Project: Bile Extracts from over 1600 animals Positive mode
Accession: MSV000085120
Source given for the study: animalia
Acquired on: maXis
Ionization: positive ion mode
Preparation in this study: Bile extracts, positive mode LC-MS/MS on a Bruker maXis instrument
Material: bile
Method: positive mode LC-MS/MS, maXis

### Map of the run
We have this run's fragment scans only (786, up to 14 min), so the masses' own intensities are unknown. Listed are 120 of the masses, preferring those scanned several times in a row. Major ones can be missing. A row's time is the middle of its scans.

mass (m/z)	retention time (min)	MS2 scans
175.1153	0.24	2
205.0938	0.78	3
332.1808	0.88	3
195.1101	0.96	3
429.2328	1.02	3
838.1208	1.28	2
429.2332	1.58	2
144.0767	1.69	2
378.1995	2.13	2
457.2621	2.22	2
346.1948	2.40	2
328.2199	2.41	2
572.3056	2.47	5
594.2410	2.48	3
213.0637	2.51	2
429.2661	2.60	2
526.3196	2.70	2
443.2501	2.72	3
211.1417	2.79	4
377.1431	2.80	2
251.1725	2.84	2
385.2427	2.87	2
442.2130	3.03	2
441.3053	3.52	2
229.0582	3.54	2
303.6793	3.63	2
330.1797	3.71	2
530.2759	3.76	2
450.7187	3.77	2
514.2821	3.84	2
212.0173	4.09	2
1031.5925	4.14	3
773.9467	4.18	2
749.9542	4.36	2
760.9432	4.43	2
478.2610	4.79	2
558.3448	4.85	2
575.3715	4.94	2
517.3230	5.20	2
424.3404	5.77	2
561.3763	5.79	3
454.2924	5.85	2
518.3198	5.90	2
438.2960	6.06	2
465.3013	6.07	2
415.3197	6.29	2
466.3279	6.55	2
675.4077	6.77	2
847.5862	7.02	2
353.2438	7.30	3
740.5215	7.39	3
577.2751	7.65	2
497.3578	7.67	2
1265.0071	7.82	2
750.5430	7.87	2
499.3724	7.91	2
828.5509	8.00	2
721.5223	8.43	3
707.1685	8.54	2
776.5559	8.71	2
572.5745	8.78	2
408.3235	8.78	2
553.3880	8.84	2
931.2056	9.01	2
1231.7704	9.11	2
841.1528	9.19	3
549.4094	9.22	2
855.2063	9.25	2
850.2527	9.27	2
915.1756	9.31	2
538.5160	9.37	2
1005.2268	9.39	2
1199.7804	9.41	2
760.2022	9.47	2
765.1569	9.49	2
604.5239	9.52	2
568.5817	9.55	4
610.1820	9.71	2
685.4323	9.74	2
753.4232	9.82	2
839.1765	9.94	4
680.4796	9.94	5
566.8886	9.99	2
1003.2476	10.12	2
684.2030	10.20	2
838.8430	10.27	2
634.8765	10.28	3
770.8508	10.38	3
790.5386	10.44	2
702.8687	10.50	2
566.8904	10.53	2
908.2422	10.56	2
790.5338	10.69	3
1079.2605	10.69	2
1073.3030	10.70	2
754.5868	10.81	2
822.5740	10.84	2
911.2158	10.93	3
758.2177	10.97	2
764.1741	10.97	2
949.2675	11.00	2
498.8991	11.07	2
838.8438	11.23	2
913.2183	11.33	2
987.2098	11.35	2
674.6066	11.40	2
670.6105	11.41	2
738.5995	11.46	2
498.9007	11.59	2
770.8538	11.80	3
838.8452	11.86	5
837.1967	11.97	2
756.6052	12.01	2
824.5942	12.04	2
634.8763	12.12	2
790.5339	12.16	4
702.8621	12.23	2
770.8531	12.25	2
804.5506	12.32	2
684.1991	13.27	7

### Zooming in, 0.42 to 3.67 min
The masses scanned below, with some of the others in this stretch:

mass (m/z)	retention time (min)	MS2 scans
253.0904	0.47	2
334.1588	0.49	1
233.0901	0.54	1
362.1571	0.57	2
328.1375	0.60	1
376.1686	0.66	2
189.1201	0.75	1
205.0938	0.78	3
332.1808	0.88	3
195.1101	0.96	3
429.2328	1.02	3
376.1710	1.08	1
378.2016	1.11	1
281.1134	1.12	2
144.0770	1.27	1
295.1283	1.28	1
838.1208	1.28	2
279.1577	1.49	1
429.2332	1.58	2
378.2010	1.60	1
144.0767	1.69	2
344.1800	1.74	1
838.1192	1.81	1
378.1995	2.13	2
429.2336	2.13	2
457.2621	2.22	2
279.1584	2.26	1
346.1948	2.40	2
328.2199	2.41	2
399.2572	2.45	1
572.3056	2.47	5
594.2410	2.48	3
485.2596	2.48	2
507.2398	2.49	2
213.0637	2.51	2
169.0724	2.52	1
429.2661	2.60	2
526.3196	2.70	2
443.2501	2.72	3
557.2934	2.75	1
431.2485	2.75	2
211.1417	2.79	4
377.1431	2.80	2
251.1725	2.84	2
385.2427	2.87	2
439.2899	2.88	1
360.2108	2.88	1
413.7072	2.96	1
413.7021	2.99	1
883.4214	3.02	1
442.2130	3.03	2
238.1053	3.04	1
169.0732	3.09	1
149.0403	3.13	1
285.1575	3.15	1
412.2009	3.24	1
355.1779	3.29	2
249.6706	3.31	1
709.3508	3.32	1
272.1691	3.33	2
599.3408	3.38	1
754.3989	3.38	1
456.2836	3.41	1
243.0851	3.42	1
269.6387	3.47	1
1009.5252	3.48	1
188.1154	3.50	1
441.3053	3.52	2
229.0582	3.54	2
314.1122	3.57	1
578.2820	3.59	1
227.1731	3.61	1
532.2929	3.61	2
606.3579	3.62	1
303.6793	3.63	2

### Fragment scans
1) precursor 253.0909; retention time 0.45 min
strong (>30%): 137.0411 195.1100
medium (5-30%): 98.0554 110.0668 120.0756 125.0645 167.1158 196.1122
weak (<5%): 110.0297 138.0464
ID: Ion formula C10H13N4O4+; adduct and structure open. Some main peaks are unassigned, so the spectrum may be mixed.

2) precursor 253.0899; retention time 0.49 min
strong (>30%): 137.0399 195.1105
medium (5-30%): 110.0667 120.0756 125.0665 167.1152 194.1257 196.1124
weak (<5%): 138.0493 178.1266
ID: Ion formula C10H13N4O4+; adduct and structure open. This scan alone may not settle the call. Some main peaks are unassigned, so the spectrum may be mixed.

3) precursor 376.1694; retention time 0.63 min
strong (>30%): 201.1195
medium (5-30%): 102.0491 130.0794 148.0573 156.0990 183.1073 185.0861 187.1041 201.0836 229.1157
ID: Ion formula probably C15H26N3O8+.
Chance of each structure for C15H25N3O8 [M+H]+: Val-Glu-Glu, CC(C)C(N)C(=O)NC(CCC(=O)O)C(=O)NC(CCC(=O)O)C(=O)O 23%; Glu-Val-Glu, CC(C)C(NC(=O)C(N)CCC(=O)O)C(=O)NC(CCC(=O)O)C(=O)O 13%; none of these 64%
Peak assignments: m/z 148.0573 C5H10NO4+; m/z 156.0990 C8H14NO2+; m/z 187.1041 C8H15N2O3+ (loss of C7H11NO5); m/z 201.0836 C8H13N2O4+ (loss of C7H13NO4); m/z 201.1195 C9H17N2O3+ (loss of C6H9NO5); m/z 229.1157 C10H17N2O4+ (loss of C5H9NO4)

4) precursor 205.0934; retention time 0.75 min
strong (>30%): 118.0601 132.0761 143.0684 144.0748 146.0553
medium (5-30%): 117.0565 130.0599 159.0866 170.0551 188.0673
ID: Losses from the precursor: H2O + NH3 to 170.0551, CH2O2 to 159.0866, C2H5NO2 to 130.0599.

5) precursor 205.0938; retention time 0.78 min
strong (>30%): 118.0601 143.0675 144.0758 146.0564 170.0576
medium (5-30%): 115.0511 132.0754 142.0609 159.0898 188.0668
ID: Formula candidates: C9H14N2NaO2+, score 0.10. Losses from the precursor: NH3 to 188.0668.

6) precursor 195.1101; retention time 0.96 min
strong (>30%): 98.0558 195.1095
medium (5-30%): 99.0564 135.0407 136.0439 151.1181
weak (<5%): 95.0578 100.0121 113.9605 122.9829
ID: Ion formula probably C10H15N2O2+. This scan alone may not settle the call.

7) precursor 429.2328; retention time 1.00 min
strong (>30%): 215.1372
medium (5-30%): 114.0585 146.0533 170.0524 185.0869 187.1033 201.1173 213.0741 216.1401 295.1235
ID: Ion C19H33N4O7+, likely [M+H]+ of C19H32N4O7; structure open. This scan alone may not settle the call.
Chance of each structure for C19H32N4O7 [M+H]+: CC(C)C(N)C(=O)NC(CC(=O)O)C(=O)N1CCCC1C(=O)NC(C(=O)O)C(C)C (in silico) 10%; none of these 90%
Peak assignments: m/z 146.0533 C4H8N3O3+; m/z 215.1372 C10H19N2O3+

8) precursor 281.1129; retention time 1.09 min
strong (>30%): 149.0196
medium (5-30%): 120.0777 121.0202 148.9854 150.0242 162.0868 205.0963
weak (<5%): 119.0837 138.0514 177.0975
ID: Tentatively Asp-Phe, NC(CC(=O)O)C(=O)NC(Cc1ccccc1)C(=O)O or a related isomer (C13H16N2O5, [M+H]+). This scan alone may not settle the call.
Peak assignments: m/z 119.0837 C9H11+ (loss of C4H6N2O5); m/z 149.0196 C3H5N2O5+ (loss of C10H12); m/z 205.0963 C11H13N2O2+ (loss of C2H4O3)

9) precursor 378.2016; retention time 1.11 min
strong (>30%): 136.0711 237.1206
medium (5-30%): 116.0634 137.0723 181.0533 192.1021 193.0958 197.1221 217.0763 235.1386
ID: Tentatively Tyr-Val-Pro, CC(C)C(NC(=O)C(N)Cc1ccc(O)cc1)C(=O)N1CCCC1C(=O)O or a related isomer (C19H27N3O5, [M+H]+). This scan alone may not settle the call.
Peak assignments: m/z 136.0711 C3H10N3O3+; m/z 192.1021 C11H14NO2+ (loss of C8H14N2O3); m/z 193.0958 C10H13N2O2+ (loss of C9H15NO3); m/z 237.1206 C12H17N2O3+ (loss of C7H11NO2)

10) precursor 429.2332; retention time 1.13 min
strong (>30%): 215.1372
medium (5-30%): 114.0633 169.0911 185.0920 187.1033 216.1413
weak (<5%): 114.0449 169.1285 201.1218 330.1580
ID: Ion formula probably C19H33N4O7+.
Peak assignments: m/z 114.0633 C4H8N3O+; m/z 185.0920 C8H13N2O3+; m/z 215.1372 C10H19N2O3+

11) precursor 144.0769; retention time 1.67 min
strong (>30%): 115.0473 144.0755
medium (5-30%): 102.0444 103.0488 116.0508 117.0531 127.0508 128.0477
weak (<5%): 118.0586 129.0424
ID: Low-mass fragments fit 117.0531 C5H9O3+.

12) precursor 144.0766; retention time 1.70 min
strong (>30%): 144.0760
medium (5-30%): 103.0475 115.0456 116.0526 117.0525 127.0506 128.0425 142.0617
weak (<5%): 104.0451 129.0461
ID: Low-mass fragments fit 117.0525 C5H9O3+.

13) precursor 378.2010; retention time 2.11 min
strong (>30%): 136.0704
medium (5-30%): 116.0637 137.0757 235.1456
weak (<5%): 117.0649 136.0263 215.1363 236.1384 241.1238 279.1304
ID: Likely Tyr-Val-Pro, CC(C)C(NC(=O)C(N)Cc1ccc(O)cc1)C(=O)N1CCCC1C(=O)O or a close isomer (C19H27N3O5, [M+H]+). Likely class: Carboxylic acids and derivatives. This scan alone may not settle the call.
Peak assignments: m/z 136.0704 C3H10N3O3+; m/z 235.1456 C18H19+

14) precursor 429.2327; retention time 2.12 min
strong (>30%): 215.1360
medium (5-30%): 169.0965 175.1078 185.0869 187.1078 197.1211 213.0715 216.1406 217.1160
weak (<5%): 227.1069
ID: Ion C19H33N4O7+, likely [M+H]+ of C19H32N4O7; structure open. This scan alone may not settle the call.
Chance of each structure for C19H32N4O7 [M+H]+: CC(C)C(N)C(=O)NC(CC(=O)O)C(=O)N1CCCC1C(=O)NC(C(=O)O)C(C)C (in silico) 12%; none of these 88%
Peak assignments: m/z 169.0965 C8H13N2O2+; m/z 197.1211 C5H17N4O4+; m/z 215.1360 C10H19N2O3+; m/z 217.1160 C9H17N2O4+; m/z 227.1069 C15H15O2+

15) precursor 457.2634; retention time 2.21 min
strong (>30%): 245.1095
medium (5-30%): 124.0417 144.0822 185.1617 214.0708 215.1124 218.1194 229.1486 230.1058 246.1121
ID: Ion C21H37N4O7+, likely [M+H]+ of C21H36N4O7; structure open. This scan alone may not settle the call.
Chance of each structure for C21H36N4O7 [M+H]+: CCC(C)C(NC(=O)C(N)C(C)C)C(=O)N1CCCC1C(=O)NC(CCC(=O)O)C(=O)O (in silico) 5%; CCC(C)C(N)C(=O)NC(C(=O)N1CCCC1C(=O)NC(CCC(=O)O)C(=O)O)C(C)C (in silico) 3%; CC(C)CC(N)C(=O)NC(C(=O)N1CCCC1C(=O)NC(CCC(=O)O)C(=O)O)C(C)C (in silico) 3%; none of these 89%
Peak assignments: m/z 185.1617 C10H21N2O+; m/z 215.1124 C8H15N4O3+

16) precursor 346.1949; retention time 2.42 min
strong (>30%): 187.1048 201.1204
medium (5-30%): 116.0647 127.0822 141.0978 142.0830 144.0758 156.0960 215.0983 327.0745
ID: Ion C15H28N3O6+, likely [M+H]+ of C15H27N3O6; structure open. This scan alone may not settle the call.
Peak assignments: m/z 142.0830 C7H12NO2+; m/z 144.0758 C5H10N3O2+; m/z 187.1048 C8H15N2O3+ (loss of C7H13NO3); m/z 201.1204 C9H17N2O3+ (loss of C6H11NO3); m/z 215.0983 C9H15N2O4+ (loss of C6H13NO2)

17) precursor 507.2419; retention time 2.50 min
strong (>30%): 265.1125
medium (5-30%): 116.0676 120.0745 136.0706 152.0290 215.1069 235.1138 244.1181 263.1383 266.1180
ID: Ion formula probably C22H36N4NaO8+. Another ion of the same compound would help confirm this.
Peak assignments: m/z 120.0745 C3H10N3O2+

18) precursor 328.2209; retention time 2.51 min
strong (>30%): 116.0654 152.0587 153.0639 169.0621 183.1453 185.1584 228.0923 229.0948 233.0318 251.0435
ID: Ion formula probably C16H30N3O4+. This scan alone may not settle the call.

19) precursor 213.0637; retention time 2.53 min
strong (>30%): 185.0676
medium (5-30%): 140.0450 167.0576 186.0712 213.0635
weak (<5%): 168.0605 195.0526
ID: Ion C12H9N2O2+, likely [M+H]+ of C12H8N2O2; structure open.
Chance of each structure for C12H8N2O2 [M+H]+: 9H-pyrido[3,4-b]indole-3-carboxylic acid, O=C(O)c1cc2c(cn1)[nH]c1ccccc12 24%; 1,6-Phenazinediol, O=c1cccc2[nH]c3c(O)cccc3nc1-2 5%; none of these 71%
Peak assignments: m/z 167.0576 C11H7N2+ (loss of CH2O2); m/z 185.0676 C11H9N2O+ (loss of CO); m/z 213.0635 C12H9N2O2+ precursor

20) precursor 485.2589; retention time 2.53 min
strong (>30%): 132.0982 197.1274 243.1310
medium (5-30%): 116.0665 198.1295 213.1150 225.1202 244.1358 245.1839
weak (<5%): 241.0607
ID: Ion formula C22H37N4O8+; adduct and structure open. This scan alone may not settle the call.
Peak assignments: m/z 197.1274 C10H17N2O2+; m/z 213.1150 C5H17N4O5+; m/z 225.1202 C11H17N2O3+; m/z 243.1310 C11H19N2O4+; m/z 245.1839 C12H25N2O3+

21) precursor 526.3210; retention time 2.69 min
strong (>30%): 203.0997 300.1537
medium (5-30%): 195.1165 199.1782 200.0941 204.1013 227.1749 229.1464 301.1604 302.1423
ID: Ion C25H44N5O7+, likely [M+H]+ of C25H43N5O7; structure open. Likely class: Polypeptides.
Chance of each structure for C25H43N5O7 [M+H]+: CCC(C)C(NC(=O)C(N)CC(C)C)C(=O)N1CCCC1C(=O)N1CCCC1C(=O)NC(CO)C(=O)O (in silico) 5%; CC(C)CC(N)C(=O)NC(CC(C)C)C(=O)N1CCCC1C(=O)N1CCCC1C(=O)NC(CO)C(=O)O (in silico) 3%; CCC(C)C(N)C(=O)NC(C(=O)N1CCCC1C(=O)N1CCCC1C(=O)NC(CO)C(=O)O)C(C)CC (in silico) 3%; none of these 89%
Peak assignments: m/z 195.1165 C15H15+; m/z 199.1782 C11H23N2O+; m/z 203.0997 C8H15N2O4+; m/z 300.1537 C13H22N3O5+; m/z 301.1604 C15H25O6+; m/z 302.1423 C11H20N5O5+

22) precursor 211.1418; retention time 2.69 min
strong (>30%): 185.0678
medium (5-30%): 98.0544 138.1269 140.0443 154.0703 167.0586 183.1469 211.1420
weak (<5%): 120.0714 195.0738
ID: Ion formula probably C11H19N2O2+. Some main peaks are unassigned, so the spectrum may be mixed.

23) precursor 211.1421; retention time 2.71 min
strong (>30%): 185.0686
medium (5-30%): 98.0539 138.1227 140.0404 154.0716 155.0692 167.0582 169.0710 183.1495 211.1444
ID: Ion formula probably C11H19N2O2+. Some main peaks are unassigned, so the spectrum may be mixed.

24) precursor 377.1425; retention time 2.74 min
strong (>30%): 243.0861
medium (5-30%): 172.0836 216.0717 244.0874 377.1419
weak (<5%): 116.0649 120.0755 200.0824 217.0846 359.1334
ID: C17H20N4O6, seen as [M+H]+; assigned to Riboflavin, Cc1cc2nc3c(=O)[nH]c(=O)nc-3n(CC(O)C(O)C(O)CO)c2cc1C. Likely class: Pteridines and derivatives.
Chance of each structure for C17H20N4O6 [M+H]+: Riboflavin, Cc1cc2nc3c(=O)[nH]c(=O)nc-3n(CC(O)C(O)C(O)CO)c2cc1C 92%; none of these 8%
Peak assignments: m/z 120.0755 C3H10N3O2+; m/z 172.0836 C10H10N3+; m/z 377.1419 C17H21N4O6+ precursor

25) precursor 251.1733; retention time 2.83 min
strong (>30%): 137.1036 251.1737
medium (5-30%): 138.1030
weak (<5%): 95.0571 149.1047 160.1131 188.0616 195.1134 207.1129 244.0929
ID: Ion formula probably C14H23N2O2+. This scan alone may not settle the call.

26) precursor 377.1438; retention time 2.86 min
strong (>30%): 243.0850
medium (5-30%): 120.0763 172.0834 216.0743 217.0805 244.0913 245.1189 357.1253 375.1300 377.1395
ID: Likely Riboflavin, Cc1cc2nc3c(=O)[nH]c(=O)nc-3n(CC(O)C(O)C(O)CO)c2cc1C (C17H20N4O6, [M+H]+).
Chance of each structure for C17H20N4O6 [M+H]+: Riboflavin, Cc1cc2nc3c(=O)[nH]c(=O)nc-3n(CC(O)C(O)C(O)CO)c2cc1C 78%; Cc1cc2nc(-c3nnco3)c(=O)n(CC(O)C(O)C(O)CO)c2cc1C 6%; Cc1cc2nc3c(=O)[nH]c(=O)[nH]c3nc2cc1CCC(O)C(O)C(O)CO 4%; Cc1cc2nc3[nH]c(=O)n(CC(O)C(O)C(O)CO)c(=O)c3nc2cc1C 3%; none of these 9%
Peak assignments: m/z 120.0763 C3H10N3O2+; m/z 172.0834 C10H10N3+; m/z 216.0743 C11H10N3O2+ (loss of C6H11NO4); m/z 377.1395 C17H21N4O6+ precursor

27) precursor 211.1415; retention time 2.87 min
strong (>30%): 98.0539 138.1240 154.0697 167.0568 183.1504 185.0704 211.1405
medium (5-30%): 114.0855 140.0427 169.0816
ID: Ion formula C11H19N2O2+; adduct and structure open. This scan alone may not settle the call. Some main peaks are unassigned, so the spectrum may be mixed.

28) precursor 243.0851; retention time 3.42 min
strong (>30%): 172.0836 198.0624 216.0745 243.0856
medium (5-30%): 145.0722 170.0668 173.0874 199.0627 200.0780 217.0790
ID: C12H10N4O2, seen as [M+H]+; assigned to lumichrome, Cc1cc2nc3[nH]c(=O)[nH]c(=O)c3nc2cc1C. Likely class: Pteridines and derivatives.
Chance of each structure for C12H10N4O2 [M+H]+: lumichrome, Cc1cc2nc3[nH]c(=O)[nH]c(=O)c3nc2cc1C 91%; none of these 9%
Peak assignments: m/z 172.0836 C10H10N3+ (loss of C2HNO2); m/z 198.0624 C11H8N3O+ (loss of CH3NO); m/z 200.0780 C11H10N3O+ (loss of HNCO); m/z 216.0745 C11H10N3O2+ (loss of HCN); m/z 243.0856 C12H11N4O2+ precursor

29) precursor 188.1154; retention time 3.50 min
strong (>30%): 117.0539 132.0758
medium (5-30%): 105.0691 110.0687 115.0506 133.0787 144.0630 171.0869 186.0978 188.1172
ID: Formula candidates: C9H15N3Na+, score 0.20. Losses from the precursor: NH3 to 171.0869.

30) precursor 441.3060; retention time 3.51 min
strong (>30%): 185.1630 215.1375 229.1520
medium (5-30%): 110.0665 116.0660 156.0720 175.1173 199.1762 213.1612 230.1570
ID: Ion formula probably C22H41N4O5+. This scan alone may not settle the call.
Peak assignments: m/z 175.1173 C6H15N4O2+; m/z 185.1630 C10H21N2O+; m/z 199.1762 C11H23N2O+; m/z 213.1612 C16H21+; m/z 215.1375 C10H19N2O3+; m/z 229.1520 C11H21N2O3+

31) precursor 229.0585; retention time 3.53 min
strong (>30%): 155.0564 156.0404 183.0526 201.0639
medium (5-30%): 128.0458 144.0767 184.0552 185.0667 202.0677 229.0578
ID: Ion C12H9N2O3+, likely [M+H]+ of C12H8N2O3; structure open.
Chance of each structure for C12H8N2O3 [M+H]+: 4-oxo-1,5-dihydropyrido[3,2-b]indole-2-carboxylic acid, O=C(O)c1cc(=O)c2[nH]c3ccccc3c2[nH]1 3%; 5-oxo-2,9-dihydropyrido[3,4-b]indole-3-carboxylic acid, O=C(O)c1cc2c(c[nH]1)[nH]c1cccc(=O)c12 3%; 8-hydroxy-9H-pyrido[3,4-b]indole-3-carboxylic acid, O=C(O)c1cc2c(cn1)[nH]c1c(O)cccc12 3%; 6-Hydroxy-beta-carboline-1-carboxylic acid, O=C(O)c1nccc2c1[nH]c1ccc(O)cc12 3%; none of these 88%
Peak assignments: m/z 183.0526 C11H7N2O+ (loss of CH2O2); m/z 201.0639 C11H9N2O2+ (loss of CO); m/z 229.0578 C12H9N2O3+ precursor

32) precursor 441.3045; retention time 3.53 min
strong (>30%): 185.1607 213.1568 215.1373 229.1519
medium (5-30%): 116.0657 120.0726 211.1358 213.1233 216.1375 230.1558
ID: Ion formula probably C22H41N4O5+.
Peak assignments: m/z 211.1358 C6H19N4O4+; m/z 213.1568 C11H21N2O2+; m/z 215.1373 C10H19N2O3+; m/z 216.1375 C14H18NO+; m/z 229.1519 C11H21N2O3+

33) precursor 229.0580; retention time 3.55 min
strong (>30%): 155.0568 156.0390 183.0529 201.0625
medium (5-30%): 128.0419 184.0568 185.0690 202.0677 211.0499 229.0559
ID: Ion C12H9N2O3+, likely [M+H]+ of C12H8N2O3; structure open.
Chance of each structure for C12H8N2O3 [M+H]+: 6-Hydroxy-beta-carboline-1-carboxylic acid, O=C(O)c1nccc2c1[nH]c1ccc(O)cc12 8%; 1-hydroxy-9H-pyrido[3,4-b]indole-3-carboxylic acid, O=C(O)c1cc2c([nH]c3ccccc32)c(O)n1 6%; none of these 86%
Peak assignments: m/z 183.0529 C11H7N2O+ (loss of CH2O2); m/z 185.0690 C11H9N2O+ (loss of CO2); m/z 201.0625 C11H9N2O2+ (loss of CO); m/z 211.0499 C12H7N2O2+ (loss of H2O); m/z 229.0559 C12H9N2O3+ precursor

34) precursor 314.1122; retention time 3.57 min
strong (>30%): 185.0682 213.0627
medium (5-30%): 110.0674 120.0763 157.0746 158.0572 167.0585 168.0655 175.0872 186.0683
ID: Tentatively CC(O)C(NC(=O)c1cc2c(cn1)[nH]c1ccccc12)C(=O)O (C16H15N3O4, [M+H]+).
Chance of each structure for C16H15N3O4 [M+H]+: CC(O)C(NC(=O)c1cc2c(cn1)[nH]c1ccccc12)C(=O)O 66%; none of these 34%
Peak assignments: m/z 157.0746 C10H9N2+ (loss of C6H7NO4); m/z 158.0572 C10H8NO+ (loss of C6H8N2O3); m/z 167.0585 C11H7N2+ (loss of C5H9NO4); m/z 168.0655 C8H10NO3+ (loss of C8H6N2O); m/z 185.0682 C11H9N2O+ (loss of C5H7NO3); m/z 213.0627 C12H9N2O2+ (loss of C4H7NO2)

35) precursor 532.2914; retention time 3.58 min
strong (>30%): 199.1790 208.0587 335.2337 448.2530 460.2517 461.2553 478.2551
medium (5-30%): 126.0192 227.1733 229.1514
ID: Ion formula C26H46NO8S+; adduct and structure open. Likely class: Steroids and steroid derivatives.
Chance of each structure for C26H45NO8S [M+H]+: CC(CCC(=O)NCCS(=O)(=O)O)C1CCC2C3C(O)CC4C(O)C(O)CCC4(C)C3CC(O)C12C 10%; CC(CCC(=O)NCCS(=O)(=O)O)C1CCC2(O)C3C(O)CC4CC(O)CC(O)C4(C)C3CCC12C 6%; none of these 84%
Peak assignments: m/z 126.0192 C2H8NO3S+; m/z 208.0587 C10H10NO4+; m/z 460.2517 C26H38NO4S+; m/z 478.2551 C26H40NO5S+ (loss of 3 H2O)

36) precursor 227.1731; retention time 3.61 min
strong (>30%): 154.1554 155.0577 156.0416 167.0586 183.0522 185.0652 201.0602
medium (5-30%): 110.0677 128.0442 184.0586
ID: Ion formula probably C12H23N2O2+. This scan alone may not settle the call. Some main peaks are unassigned, so the spectrum may be mixed.

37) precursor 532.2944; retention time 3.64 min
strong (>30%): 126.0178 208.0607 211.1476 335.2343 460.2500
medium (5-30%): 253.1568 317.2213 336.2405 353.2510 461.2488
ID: Ion C26H46NO8S+, likely [M+H]+ of C26H45NO8S; structure open. Likely class: Steroids and steroid derivatives.
Peak assignments: m/z 126.0178 C5H4NO3+; m/z 317.2213 C24H29+; m/z 460.2500 C26H38NO4S+; m/z 461.2488 C23H41O7S+ (loss of C3H5NO)

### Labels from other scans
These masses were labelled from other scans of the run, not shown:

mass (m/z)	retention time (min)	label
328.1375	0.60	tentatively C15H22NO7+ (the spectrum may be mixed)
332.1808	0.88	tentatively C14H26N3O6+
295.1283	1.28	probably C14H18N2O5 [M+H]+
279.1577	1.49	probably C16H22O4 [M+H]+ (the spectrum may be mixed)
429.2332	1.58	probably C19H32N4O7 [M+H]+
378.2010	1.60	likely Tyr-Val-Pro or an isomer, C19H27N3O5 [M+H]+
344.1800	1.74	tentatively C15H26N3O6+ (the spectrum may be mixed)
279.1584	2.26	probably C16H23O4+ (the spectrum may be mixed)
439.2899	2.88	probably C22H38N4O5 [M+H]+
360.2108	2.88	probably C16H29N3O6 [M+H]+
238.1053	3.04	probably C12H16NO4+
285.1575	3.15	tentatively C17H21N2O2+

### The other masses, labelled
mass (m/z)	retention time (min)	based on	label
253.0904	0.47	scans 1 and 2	probably C10H13N4O4+ (the spectrum may be mixed)
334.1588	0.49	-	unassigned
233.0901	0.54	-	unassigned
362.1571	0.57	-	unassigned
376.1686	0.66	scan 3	tentatively C15H26N3O8+
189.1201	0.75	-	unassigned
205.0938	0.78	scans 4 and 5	unassigned
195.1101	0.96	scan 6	tentatively C10H15N2O2+
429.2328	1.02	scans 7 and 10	probably C19H32N4O7 [M+H]+
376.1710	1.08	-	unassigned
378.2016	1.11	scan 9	tentatively Tyr-Val-Pro or an isomer, C19H27N3O5 [M+H]+
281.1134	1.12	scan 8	tentatively Asp-Phe or an isomer, C13H16N2O5 [M+H]+
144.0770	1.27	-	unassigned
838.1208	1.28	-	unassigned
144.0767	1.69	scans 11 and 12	unassigned
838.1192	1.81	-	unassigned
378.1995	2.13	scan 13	likely Tyr-Val-Pro or an isomer, C19H27N3O5 [M+H]+
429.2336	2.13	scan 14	probably C19H32N4O7 [M+H]+
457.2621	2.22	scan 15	probably C21H36N4O7 [M+H]+
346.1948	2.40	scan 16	probably C15H27N3O6 [M+H]+
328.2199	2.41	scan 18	tentatively C16H30N3O4+
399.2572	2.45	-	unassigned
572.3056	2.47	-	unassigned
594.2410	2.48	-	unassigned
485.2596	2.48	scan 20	probably C22H37N4O8+
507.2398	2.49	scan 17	tentatively C22H36N4NaO8+
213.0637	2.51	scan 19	probably C12H8N2O2 [M+H]+
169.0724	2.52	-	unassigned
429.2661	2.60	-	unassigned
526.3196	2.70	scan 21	probably C25H43N5O7 [M+H]+
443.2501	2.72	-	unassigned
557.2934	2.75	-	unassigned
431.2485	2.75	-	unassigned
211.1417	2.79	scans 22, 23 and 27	tentatively C11H19N2O2+ (the spectrum may be mixed)
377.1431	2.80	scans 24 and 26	Riboflavin, C17H20N4O6 [M+H]+
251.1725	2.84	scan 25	tentatively C14H23N2O2+
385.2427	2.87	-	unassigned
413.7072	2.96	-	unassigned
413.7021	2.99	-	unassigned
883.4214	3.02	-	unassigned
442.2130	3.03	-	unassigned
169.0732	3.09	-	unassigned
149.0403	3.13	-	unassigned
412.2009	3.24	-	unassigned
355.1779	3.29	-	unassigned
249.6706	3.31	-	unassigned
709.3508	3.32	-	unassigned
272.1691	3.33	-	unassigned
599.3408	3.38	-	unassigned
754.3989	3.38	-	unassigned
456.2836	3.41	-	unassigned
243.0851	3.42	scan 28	lumichrome, C12H10N4O2 [M+H]+
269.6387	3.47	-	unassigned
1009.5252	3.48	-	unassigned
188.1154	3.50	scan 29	unassigned
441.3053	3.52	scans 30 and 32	tentatively C22H41N4O5+
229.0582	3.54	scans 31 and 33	probably C12H8N2O3 [M+H]+
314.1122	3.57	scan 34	tentatively CC(O)C(NC(=O)c1cc2c(cn1)[nH]c1ccccc12)C(=O)O, C16H15N3O4 [M+H]+
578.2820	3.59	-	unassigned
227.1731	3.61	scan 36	tentatively C12H23N2O2+ (the spectrum may be mixed)
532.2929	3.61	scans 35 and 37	probably C26H45NO8S [M+H]+
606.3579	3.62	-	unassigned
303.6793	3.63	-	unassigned